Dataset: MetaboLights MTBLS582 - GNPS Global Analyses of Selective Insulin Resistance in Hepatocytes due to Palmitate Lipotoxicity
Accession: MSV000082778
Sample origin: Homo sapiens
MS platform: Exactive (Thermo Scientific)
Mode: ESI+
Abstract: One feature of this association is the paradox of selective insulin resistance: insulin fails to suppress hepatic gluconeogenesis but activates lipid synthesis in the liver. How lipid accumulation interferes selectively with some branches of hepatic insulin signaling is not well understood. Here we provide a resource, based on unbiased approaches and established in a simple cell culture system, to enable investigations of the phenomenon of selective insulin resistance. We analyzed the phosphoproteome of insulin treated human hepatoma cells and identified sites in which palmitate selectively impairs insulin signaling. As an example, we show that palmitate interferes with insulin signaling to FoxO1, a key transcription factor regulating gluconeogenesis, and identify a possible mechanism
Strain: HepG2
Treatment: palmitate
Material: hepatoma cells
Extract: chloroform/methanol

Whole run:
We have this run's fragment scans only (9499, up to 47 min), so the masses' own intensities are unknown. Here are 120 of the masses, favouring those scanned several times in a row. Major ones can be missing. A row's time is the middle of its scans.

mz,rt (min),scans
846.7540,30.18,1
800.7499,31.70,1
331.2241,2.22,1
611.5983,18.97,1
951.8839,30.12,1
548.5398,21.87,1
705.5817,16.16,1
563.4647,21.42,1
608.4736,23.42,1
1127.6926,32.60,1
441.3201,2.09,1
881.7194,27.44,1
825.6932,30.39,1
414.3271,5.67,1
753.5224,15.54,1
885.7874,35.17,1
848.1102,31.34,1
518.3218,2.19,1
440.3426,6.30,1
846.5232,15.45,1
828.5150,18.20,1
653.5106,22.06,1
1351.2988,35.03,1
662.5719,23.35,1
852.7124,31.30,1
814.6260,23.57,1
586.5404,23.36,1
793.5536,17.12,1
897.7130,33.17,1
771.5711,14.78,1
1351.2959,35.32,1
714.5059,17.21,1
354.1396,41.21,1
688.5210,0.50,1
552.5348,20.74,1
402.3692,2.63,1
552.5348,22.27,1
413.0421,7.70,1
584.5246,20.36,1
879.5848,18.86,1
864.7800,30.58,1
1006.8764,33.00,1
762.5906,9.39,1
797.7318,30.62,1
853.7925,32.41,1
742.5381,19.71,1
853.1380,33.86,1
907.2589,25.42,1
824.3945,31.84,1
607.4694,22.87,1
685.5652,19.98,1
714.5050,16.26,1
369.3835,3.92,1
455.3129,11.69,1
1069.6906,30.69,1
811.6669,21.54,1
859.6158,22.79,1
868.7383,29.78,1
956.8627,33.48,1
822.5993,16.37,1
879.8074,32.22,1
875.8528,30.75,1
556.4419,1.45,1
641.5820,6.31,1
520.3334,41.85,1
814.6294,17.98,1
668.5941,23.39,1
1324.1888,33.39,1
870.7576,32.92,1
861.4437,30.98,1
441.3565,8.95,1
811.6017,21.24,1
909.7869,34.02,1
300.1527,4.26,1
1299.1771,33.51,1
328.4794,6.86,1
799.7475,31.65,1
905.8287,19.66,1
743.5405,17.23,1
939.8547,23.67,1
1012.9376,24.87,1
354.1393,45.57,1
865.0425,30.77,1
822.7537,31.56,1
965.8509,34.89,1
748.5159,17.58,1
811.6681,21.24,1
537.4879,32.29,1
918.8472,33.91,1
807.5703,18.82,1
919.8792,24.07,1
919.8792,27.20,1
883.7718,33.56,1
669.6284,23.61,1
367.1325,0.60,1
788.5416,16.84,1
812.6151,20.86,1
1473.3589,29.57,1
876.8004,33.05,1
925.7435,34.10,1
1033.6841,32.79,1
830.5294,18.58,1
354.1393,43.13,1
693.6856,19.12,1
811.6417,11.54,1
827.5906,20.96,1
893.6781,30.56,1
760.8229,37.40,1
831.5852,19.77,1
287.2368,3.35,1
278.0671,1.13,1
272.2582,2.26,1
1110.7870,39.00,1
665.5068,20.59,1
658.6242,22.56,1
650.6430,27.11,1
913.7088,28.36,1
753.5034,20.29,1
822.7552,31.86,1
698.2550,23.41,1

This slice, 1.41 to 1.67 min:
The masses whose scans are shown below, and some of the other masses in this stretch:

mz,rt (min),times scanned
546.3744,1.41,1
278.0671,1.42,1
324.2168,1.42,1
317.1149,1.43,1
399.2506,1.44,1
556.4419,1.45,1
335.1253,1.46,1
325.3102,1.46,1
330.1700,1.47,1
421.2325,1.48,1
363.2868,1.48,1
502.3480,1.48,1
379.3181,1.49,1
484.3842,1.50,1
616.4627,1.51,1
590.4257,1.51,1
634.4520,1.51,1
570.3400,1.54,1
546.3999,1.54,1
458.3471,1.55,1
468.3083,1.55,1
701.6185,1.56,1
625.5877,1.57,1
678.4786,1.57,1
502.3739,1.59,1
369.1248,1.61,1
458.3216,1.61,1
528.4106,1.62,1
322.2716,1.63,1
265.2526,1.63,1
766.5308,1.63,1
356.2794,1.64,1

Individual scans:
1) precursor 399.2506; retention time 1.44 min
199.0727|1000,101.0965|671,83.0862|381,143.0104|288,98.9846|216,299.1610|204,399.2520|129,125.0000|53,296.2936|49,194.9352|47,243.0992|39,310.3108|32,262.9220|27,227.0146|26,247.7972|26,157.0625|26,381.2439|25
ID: [M+H]+ of C18H39O7P, probably Tri(butoxyethyl)phosphate, CCCCOCCOP(=O)(OCCOCCCC)OCCOCCCC. Likely class: Organic phosphoric acids and derivatives.
Peaks: 399.2520 = C18H40O7P+ (precursor) | 143.0104 = C2H8O5P+ | 125.0000 = C2H6O4P+ | 101.0965 = C6H13O+ from *CCOCCCC | 98.9846 = H4O4P+ | 83.0862 = C6H11+
Candidates for C18H39O7P [M+H]+, with the chance of each: Tri(butoxyethyl)phosphate, CCCCOCCOP(=O)(OCCOCCCC)OCCOCCCC: 0.88 | none of these: 0.12

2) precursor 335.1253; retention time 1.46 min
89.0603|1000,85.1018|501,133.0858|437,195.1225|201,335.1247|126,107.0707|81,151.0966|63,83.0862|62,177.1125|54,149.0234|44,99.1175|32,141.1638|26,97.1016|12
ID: Ion formula probably C19H20NaO4+. This ion alone may not settle the call.
Peaks: 335.1247 = C19H20NaO4+ (precursor) | 149.0234 = C8H5O3+ (C11H15NaO lost) | 107.0707 = C4H11O3+ | 85.1018 = C6H13+ | 83.0862 = C6H11+

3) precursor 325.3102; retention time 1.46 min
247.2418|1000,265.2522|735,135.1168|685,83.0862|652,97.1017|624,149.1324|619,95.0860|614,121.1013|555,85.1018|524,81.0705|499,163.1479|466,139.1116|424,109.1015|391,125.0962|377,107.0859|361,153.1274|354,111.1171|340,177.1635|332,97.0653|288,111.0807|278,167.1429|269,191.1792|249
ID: Composition C21H41O2+; not identified further. Likely class: Fatty Acyls.
Peaks: 177.1635 = C13H21+ | 167.1429 = C11H19O+ (C10H22O lost) | 163.1479 = C12H19+ | 153.1274 = C10H17O+ (C11H24O lost) | 149.1324 = C11H17+ | 139.1116 = C9H15O+ (C12H26O lost) | 135.1168 = C10H15+ | 125.0962 = C8H13O+ | 121.1013 = C9H13+ | 111.1171 = C8H15+ | 111.0807 = C7H11O+ | 109.1015 = C8H13+ | 107.0859 = C8H11+ | 97.1017 = C7H13+ | 97.0653 = C6H9O+ | 95.0860 = C7H11+ | 85.1018 = C6H13+ | 83.0862 = C6H11+ | 81.0705 = C6H9+

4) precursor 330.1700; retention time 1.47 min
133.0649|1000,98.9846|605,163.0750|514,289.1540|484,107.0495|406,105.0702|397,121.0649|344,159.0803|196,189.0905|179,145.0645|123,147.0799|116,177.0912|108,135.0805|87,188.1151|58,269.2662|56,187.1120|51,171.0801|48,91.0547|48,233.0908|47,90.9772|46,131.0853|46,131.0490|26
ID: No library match. No formula scored well. Fragments with one fitting formula: 135.0805 C9H11O+, 133.0649 C9H9O+, 121.0649 C8H9O+, 107.0495 C7H7O+, 105.0702 C8H9+.

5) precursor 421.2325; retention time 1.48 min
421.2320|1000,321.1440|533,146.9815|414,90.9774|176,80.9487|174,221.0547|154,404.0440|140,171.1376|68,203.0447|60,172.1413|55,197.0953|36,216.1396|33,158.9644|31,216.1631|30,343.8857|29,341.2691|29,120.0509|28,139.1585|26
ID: Appears at about the same time as scan 1, and the two masses fit one molecule, C18H39O7P, as [M+H]+ there and [M+Na]+ here. [M+Na]+ of C18H39O7P, probably Tri(butoxyethyl)phosphate, CCCCOCCOP(=O)(OCCOCCCC)OCCOCCCC.
Peaks: 421.2320 = C18H39NaO7P+ (precursor) | 321.1440 = C12H27NaO6P+ (C6H12O lost) | 203.0447 = C6H13NaO4P+ | 171.1376 = C10H19O2+ | 146.9815 = C2H5NaO4P+
Candidates for C18H39O7P [M+Na]+, with the chance of each: Tri(butoxyethyl)phosphate, CCCCOCCOP(=O)(OCCOCCCC)OCCOCCCC: 0.83 | none of these: 0.17

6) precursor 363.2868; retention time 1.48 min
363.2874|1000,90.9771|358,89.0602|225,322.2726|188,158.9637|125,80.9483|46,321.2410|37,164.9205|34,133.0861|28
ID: Composition C21H40NaO3+; not identified further. This ion alone may not settle the call.

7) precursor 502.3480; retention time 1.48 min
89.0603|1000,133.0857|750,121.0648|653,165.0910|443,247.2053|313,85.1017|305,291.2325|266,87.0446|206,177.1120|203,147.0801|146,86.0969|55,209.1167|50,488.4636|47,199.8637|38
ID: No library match. No formula scored well. Fragments with one fitting formula: 121.0648 C8H9O+, 89.0603 C4H9O2+, 87.0446 C4H7O2+, 86.0969 C5H12N+, 85.1017 C6H13+.

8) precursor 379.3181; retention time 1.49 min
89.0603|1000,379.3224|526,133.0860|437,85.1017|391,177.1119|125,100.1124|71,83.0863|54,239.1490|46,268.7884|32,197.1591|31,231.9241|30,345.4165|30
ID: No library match. No formula scored well. Fragments with one fitting formula: 133.0860 C6H13O3+, 100.1124 C6H14N+, 89.0603 C4H9O2+, 85.1017 C6H13+, 83.0863 C6H11+.

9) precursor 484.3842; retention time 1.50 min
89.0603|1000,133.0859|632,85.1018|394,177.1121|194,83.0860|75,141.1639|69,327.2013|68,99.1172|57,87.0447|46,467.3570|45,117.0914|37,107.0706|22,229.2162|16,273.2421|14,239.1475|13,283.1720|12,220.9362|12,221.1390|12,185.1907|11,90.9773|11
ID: Tentatively CCCCCCCCCCOCCOCCOCCOCCOCCOCCOCCO or a related isomer (C24H50O8, [M+NH4]+). Likely class: Organooxygen compounds.
Peaks: 177.1121 = C8H17O4+ | 141.1639 = C10H21+ | 133.0859 = C6H13O3+ | 99.1172 = C7H15+ | 89.0603 = C4H9O2+ | 87.0447 = C4H7O2+ | 85.1018 = C6H13+ | 83.0860 = C6H11+

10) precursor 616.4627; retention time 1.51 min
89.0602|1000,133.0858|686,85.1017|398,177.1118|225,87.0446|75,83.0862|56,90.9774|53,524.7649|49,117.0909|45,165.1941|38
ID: Tentatively CCCCCCCCCCOCCOCCOCCOCCOCCOCCOCCOCCOCCOCCO or a related isomer (C30H62O11, [M+NH4]+). Likely class: Organooxygen compounds.
Peaks: 177.1118 = C8H17O4+ | 133.0858 = C6H13O3+ | 117.0909 = C6H13O2+ | 89.0602 = C4H9O2+ | 87.0446 = C4H7O2+ | 85.1017 = C6H13+ | 83.0862 = C6H11+
Candidates for C30H62O11 [M+NH4]+, with the chance of each: CCCCCCCCCCOCCOCCOCCOCCOCCOCCOCCOCCOCCOCCO: 0.37 | none of these: 0.63

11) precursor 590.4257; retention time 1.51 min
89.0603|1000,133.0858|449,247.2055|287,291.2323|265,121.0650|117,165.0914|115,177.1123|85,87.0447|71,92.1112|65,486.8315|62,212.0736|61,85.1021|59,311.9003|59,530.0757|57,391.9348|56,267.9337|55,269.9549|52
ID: Tentatively CCCCCCCCCc1ccc(OCCOCCOCCOCCOCCOCCOCCOCCO)cc1 or a related isomer (C31H56O9, [M+NH4]+).
Peaks: 291.2323 = C19H31O2+ | 165.0914 = C10H13O2+ | 121.0650 = C8H9O+ | 87.0447 = C4H7O2+ | 85.1021 = C6H13+
Candidates for C31H56O9 [M+NH4]+, with the chance of each: CCCCCCCCCc1ccc(OCCOCCOCCOCCOCCOCCOCCOCCO)cc1: 0.15 | CCCCCCC(C)(C)c1ccc(OCCOCCOCCOCCOCCOCCOCCOCCO)cc1: 0.15 | none of these: 0.70

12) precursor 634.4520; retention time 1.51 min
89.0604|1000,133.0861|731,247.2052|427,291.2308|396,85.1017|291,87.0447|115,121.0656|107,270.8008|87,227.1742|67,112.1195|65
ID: [M+NH4]+ of C33H60O10; best candidate, uncertain: Nonoxynol-9, CCCCCCCCCc1ccc(OCCOCCOCCOCCOCCOCCOCCOCCOCCO)cc1.
Peaks: 133.0861 = C6H13O3+ | 121.0656 = C8H9O+ | 89.0604 = C4H9O2+ | 87.0447 = C4H7O2+ | 85.1017 = C6H13+
Candidates for C33H60O10 [M+NH4]+, with the chance of each: Nonoxynol-9, CCCCCCCCCc1ccc(OCCOCCOCCOCCOCCOCCOCCOCCOCCO)cc1: 0.51 | CCCCCCC(C)(C)c1ccc(OCCOCCOCCOCCOCCOCCOCCOCCOCCO)cc1: 0.08 | CCC(C)CC(C)(CC)c1ccc(OCCOCCOCCOCCOCCOCCOCCOCCOCCO)cc1: 0.06 | CCC(C)CCC(CC)c1ccc(OCCOCCOCCOCCOCCOCCOCCOCCOCCO)cc1: 0.06 | none of these: 0.29

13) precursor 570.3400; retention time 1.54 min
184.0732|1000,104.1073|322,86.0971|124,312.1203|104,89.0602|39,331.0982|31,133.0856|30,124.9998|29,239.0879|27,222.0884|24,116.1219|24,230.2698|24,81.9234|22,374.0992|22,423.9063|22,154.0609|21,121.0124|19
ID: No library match. No formula scored well. Fragments with one fitting formula: 104.1073 C5H14NO+, 86.0971 C5H12N+.

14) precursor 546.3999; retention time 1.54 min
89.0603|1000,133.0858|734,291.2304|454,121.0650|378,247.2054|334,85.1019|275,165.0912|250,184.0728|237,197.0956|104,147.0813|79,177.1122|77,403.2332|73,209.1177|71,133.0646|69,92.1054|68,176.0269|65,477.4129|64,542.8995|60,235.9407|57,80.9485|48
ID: Tentatively CCCCCCCCCc1ccc(OCCOCCOCCOCCOCCOCCOCCO)cc1 or a related isomer (C29H52O8, [M+NH4]+).
Peaks: 403.2332 = C20H35O8+ (C9H21N lost) | 209.1177 = C12H17O3+ | 165.0912 = C10H13O2+ | 147.0813 = C10H11O+ | 133.0646 = C9H9O+ | 121.0650 = C8H9O+ | 85.1019 = C6H13+
Candidates for C29H52O8 [M+NH4]+, with the chance of each: CCCCCCCCCc1ccc(OCCOCCOCCOCCOCCOCCOCCO)cc1: 0.48 | CCCCCCC(C)(C)c1ccc(OCCOCCOCCOCCOCCOCCOCCO)cc1: 0.06 | CCC(C)CCC(CC)c1ccc(OCCOCCOCCOCCOCCOCCOCCO)cc1: 0.05 | CC(C)CCCCCCc1ccc(OCCOCCOCCOCCOCCOCCOCCO)cc1: 0.03 | none of these: 0.38

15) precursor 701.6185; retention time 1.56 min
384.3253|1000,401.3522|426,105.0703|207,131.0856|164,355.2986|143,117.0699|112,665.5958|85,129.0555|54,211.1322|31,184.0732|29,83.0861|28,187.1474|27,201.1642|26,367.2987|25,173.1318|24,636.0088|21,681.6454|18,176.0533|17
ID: Ion formula probably C44H81N2O4+. Likely class: Fatty Acyls.
Peaks: 131.0856 = C10H11+ | 129.0555 = C6H9O3+ | 117.0699 = C9H9+ | 105.0703 = C8H9+
Candidates for C44H80N2O4 [M+H]+, with the chance of each: CCCCCCC(O)CCCCCCCCCCC(=O)NCc1cccc(CNC(=O)CCCCCCCCCCC(O)CCCCCC)c1: 0.33 | none of these: 0.67

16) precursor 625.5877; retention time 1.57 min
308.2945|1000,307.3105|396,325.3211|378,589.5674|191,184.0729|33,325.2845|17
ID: Composition C38H77N2O4+; not identified further.

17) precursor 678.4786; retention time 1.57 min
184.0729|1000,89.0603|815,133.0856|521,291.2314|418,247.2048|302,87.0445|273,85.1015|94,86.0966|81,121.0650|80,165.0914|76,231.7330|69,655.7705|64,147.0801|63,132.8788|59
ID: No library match. No formula scored well. Fragments with one fitting formula: 121.0650 C8H9O+, 89.0603 C4H9O2+, 87.0445 C4H7O2+, 86.0966 C5H12N+, 85.1015 C6H13+.

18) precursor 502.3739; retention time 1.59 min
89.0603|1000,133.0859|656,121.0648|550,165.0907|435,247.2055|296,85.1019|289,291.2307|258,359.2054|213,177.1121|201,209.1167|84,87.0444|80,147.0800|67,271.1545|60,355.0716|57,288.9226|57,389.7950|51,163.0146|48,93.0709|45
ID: Ion C27H52NO7+, likely [M+NH4]+ of C27H48O7; structure open.
Peaks: 271.1545 = C14H23O5+ | 165.0907 = C10H13O2+ | 147.0800 = C10H11O+ | 121.0648 = C8H9O+ | 93.0709 = C7H9+ | 87.0444 = C4H7O2+ | 85.1019 = C6H13+
Candidates for C27H48O7 [M+NH4]+, with the chance of each: CCCCCCC(C)(C)c1ccc(OCCOCCOCCOCCOCCOCCO)cc1: 0.21 | CCCCCCCCCc1ccc(OCCOCCOCCOCCOCCOCCO)cc1: 0.14 | none of these: 0.65

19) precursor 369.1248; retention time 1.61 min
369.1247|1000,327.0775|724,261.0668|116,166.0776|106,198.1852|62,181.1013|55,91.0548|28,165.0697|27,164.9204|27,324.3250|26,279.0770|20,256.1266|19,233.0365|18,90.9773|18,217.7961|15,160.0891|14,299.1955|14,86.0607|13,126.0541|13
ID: Composition C21H22O4P+; not identified further. This scan alone may not settle the call.

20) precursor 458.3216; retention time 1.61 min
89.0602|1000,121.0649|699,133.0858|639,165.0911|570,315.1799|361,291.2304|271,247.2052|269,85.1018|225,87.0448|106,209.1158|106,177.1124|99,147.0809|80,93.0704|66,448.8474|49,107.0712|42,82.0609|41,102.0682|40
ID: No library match. No formula scored well. Fragments with one fitting formula: 121.0649 C8H9O+, 93.0704 C7H9+, 89.0602 C4H9O2+, 87.0448 C4H7O2+, 85.1018 C6H13+.

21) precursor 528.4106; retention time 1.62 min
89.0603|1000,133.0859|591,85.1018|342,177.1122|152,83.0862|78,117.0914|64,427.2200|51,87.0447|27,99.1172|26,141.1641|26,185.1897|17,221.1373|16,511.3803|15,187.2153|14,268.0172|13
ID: Tentatively CCCCCCCCCCOCCOCCOCCOCCOCCOCCOCCOCCO or a related isomer (C26H54O9, [M+NH4]+). Likely class: Organooxygen compounds.
Peaks: 177.1122 = C8H17O4+ | 133.0859 = C6H13O3+ | 117.0914 = C6H13O2+ | 89.0603 = C4H9O2+ | 85.1018 = C6H13+ | 83.0862 = C6H11+
Candidates for C26H54O9 [M+NH4]+, with the chance of each: CCCCCCCCCCOCCOCCOCCOCCOCCOCCOCCOCCO: 0.47 | CC(C)CCCCCCCOCCOCCOCCOCCOCCOCCOCCOCCO: 0.08 | CCCCCC(CCC)COCCOCCOCCOCCOCCOCCOCCOCCO: 0.04 | none of these: 0.41

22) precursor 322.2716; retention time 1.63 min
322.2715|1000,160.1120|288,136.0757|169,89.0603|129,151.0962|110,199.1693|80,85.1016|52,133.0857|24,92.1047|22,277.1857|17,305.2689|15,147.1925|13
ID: Composition C18H37NNaO2+; not identified further. This ion alone may not settle the call.

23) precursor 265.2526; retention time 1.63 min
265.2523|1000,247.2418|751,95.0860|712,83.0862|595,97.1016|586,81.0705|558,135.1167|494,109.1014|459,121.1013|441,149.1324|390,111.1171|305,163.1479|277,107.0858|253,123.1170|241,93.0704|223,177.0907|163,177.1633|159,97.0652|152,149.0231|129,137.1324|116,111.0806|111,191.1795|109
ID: Composition C18H33O+; not identified further. Likely class: Fatty Acyls.
Peaks: 265.2523 = C18H33O+ (precursor) | 191.1795 = C14H23+ (C4H10O lost) | 163.1479 = C12H19+ (C6H14O lost) | 149.1324 = C11H17+ (C7H16O lost) | 137.1324 = C10H17+ (C8H16O lost) | 135.1167 = C10H15+ (C8H18O lost) | 123.1170 = C9H15+ (C9H18O lost) | 121.1013 = C9H13+ (C9H20O lost) | 111.1171 = C8H15+ (C10H18O lost) | 111.0806 = C7H11O+ (C11H22 lost) | 109.1014 = C8H13+ (C10H20O lost) | 107.0858 = C8H11+ (C10H22O lost) | 97.1016 = C7H13+ (C11H20O lost) | 97.0652 = C6H9O+ (C12H24 lost) | 95.0860 = C7H11+ (C11H22O lost) | 93.0704 = C7H9+ (C11H24O lost) | 83.0862 = C6H11+ (C12H22O lost) | 81.0705 = C6H9+ (C12H24O lost)

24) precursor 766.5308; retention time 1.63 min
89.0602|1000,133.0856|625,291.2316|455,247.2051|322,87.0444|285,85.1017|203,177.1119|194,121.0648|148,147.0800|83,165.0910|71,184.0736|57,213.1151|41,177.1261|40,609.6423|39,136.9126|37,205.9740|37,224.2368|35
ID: Tentatively CCCCCCCCCc1ccc(OCCOCCOCCOCCOCCOCCOCCOCCOCCOCCOCCOCCO)cc1 or a related isomer (C39H72O13, [M+NH4]+).
Peaks: 177.1119 = C8H17O4+ | 165.0910 = C10H13O2+ | 147.0800 = C10H11O+ | 133.0856 = C6H13O3+ | 121.0648 = C8H9O+ | 89.0602 = C4H9O2+ | 87.0444 = C4H7O2+ | 85.1017 = C6H13+
Candidates for C39H72O13 [M+NH4]+, with the chance of each: CCCCCCCCCc1ccc(OCCOCCOCCOCCOCCOCCOCCOCCOCCOCCOCCOCCO)cc1: 0.33 | CCCCCCC(C)(C)c1ccc(OCCOCCOCCOCCOCCOCCOCCOCCOCCOCCOCCOCCO)cc1: 0.04 | none of these: 0.63

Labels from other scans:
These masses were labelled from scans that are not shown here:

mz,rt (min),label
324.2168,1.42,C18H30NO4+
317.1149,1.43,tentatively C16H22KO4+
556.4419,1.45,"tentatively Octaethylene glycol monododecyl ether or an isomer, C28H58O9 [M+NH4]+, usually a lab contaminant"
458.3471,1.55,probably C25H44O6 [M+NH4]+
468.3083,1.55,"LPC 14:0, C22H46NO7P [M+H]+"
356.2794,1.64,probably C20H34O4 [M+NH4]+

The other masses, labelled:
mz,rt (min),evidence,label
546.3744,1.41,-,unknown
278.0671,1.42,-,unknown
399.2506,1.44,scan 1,"likely Tri(butoxyethyl)phosphate, C18H39O7P [M+H]+, usually a lab contaminant"
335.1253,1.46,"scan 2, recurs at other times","tentatively C19H20NaO4+ (perhaps background, or a peak's tail)"
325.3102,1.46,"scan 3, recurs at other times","C21H41O2+ (perhaps background, or a peak's tail)"
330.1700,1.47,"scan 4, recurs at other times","unknown (perhaps background, or a peak's tail)"
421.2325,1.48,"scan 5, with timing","probably [M+Na]+ of the molecule that gives 399.2506 (likely Tri(butoxyethyl)phosphate), usually a lab contaminant"
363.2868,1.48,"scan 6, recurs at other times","probably C21H40NaO3+ (perhaps background, or a peak's tail)"
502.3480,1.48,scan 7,unknown
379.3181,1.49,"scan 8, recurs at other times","unknown (perhaps background, or a peak's tail)"
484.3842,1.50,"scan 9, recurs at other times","tentatively CCCCCCCCCCOCCOCCOCCOCCOCCOCCOCCO or an isomer, C24H50O8 [M+NH4]+, usually a lab contaminant (perhaps background, or a peak's tail)"
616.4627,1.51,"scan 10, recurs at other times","tentatively CCCCCCCCCCOCCOCCOCCOCCOCCOCCOCCOCCOCCOCCO or an isomer, C30H62O11 [M+NH4]+, usually a lab contaminant (perhaps background, or a peak's tail)"
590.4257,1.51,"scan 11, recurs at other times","tentatively CCCCCCCCCc1ccc(OCCOCCOCCOCCOCCOCCOCCOCCO)cc1 or an isomer, C31H56O9 [M+NH4]+, usually a lab contaminant (perhaps background, or a peak's tail)"
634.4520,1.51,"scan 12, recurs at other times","tentatively Nonoxynol-9, C33H60O10 [M+NH4]+, usually a lab contaminant (perhaps background, or a peak's tail)"
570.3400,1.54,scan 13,unknown
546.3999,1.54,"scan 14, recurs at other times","tentatively CCCCCCCCCc1ccc(OCCOCCOCCOCCOCCOCCOCCO)cc1 or an isomer, C29H52O8 [M+NH4]+, usually a lab contaminant (perhaps background, or a peak's tail)"
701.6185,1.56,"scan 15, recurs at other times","tentatively C44H81N2O4+ (perhaps background, or a peak's tail)"
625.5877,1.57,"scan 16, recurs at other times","probably C38H77N2O4+ (perhaps background, or a peak's tail)"
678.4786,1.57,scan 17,unknown
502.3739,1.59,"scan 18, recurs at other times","probably C27H48O7 [M+NH4]+ (perhaps background, or a peak's tail)"
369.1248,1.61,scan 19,probably C21H22O4P+
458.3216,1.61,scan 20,unknown
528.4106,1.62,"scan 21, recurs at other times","tentatively CCCCCCCCCCOCCOCCOCCOCCOCCOCCOCCOCCO or an isomer, C26H54O9 [M+NH4]+, usually a lab contaminant (perhaps background, or a peak's tail)"
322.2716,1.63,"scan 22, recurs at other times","probably C18H37NNaO2+ (perhaps background, or a peak's tail)"
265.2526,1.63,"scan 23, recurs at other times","C18H33O+ (perhaps background, or a peak's tail)"
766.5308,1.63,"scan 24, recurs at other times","tentatively CCCCCCCCCc1ccc(OCCOCCOCCOCCOCCOCCOCCOCCOCCOCCOCCOCCO)cc1 or an isomer, C39H72O13 [M+NH4]+, usually a lab contaminant (perhaps background, or a peak's tail)"

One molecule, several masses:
- At 1.44 min, 2 masses probably come from one molecule, likely Tri(butoxyethyl)phosphate (C18H39O7P), usually a lab contaminant: 399.2506 [M+H]+ and 421.2325 [M+Na]+.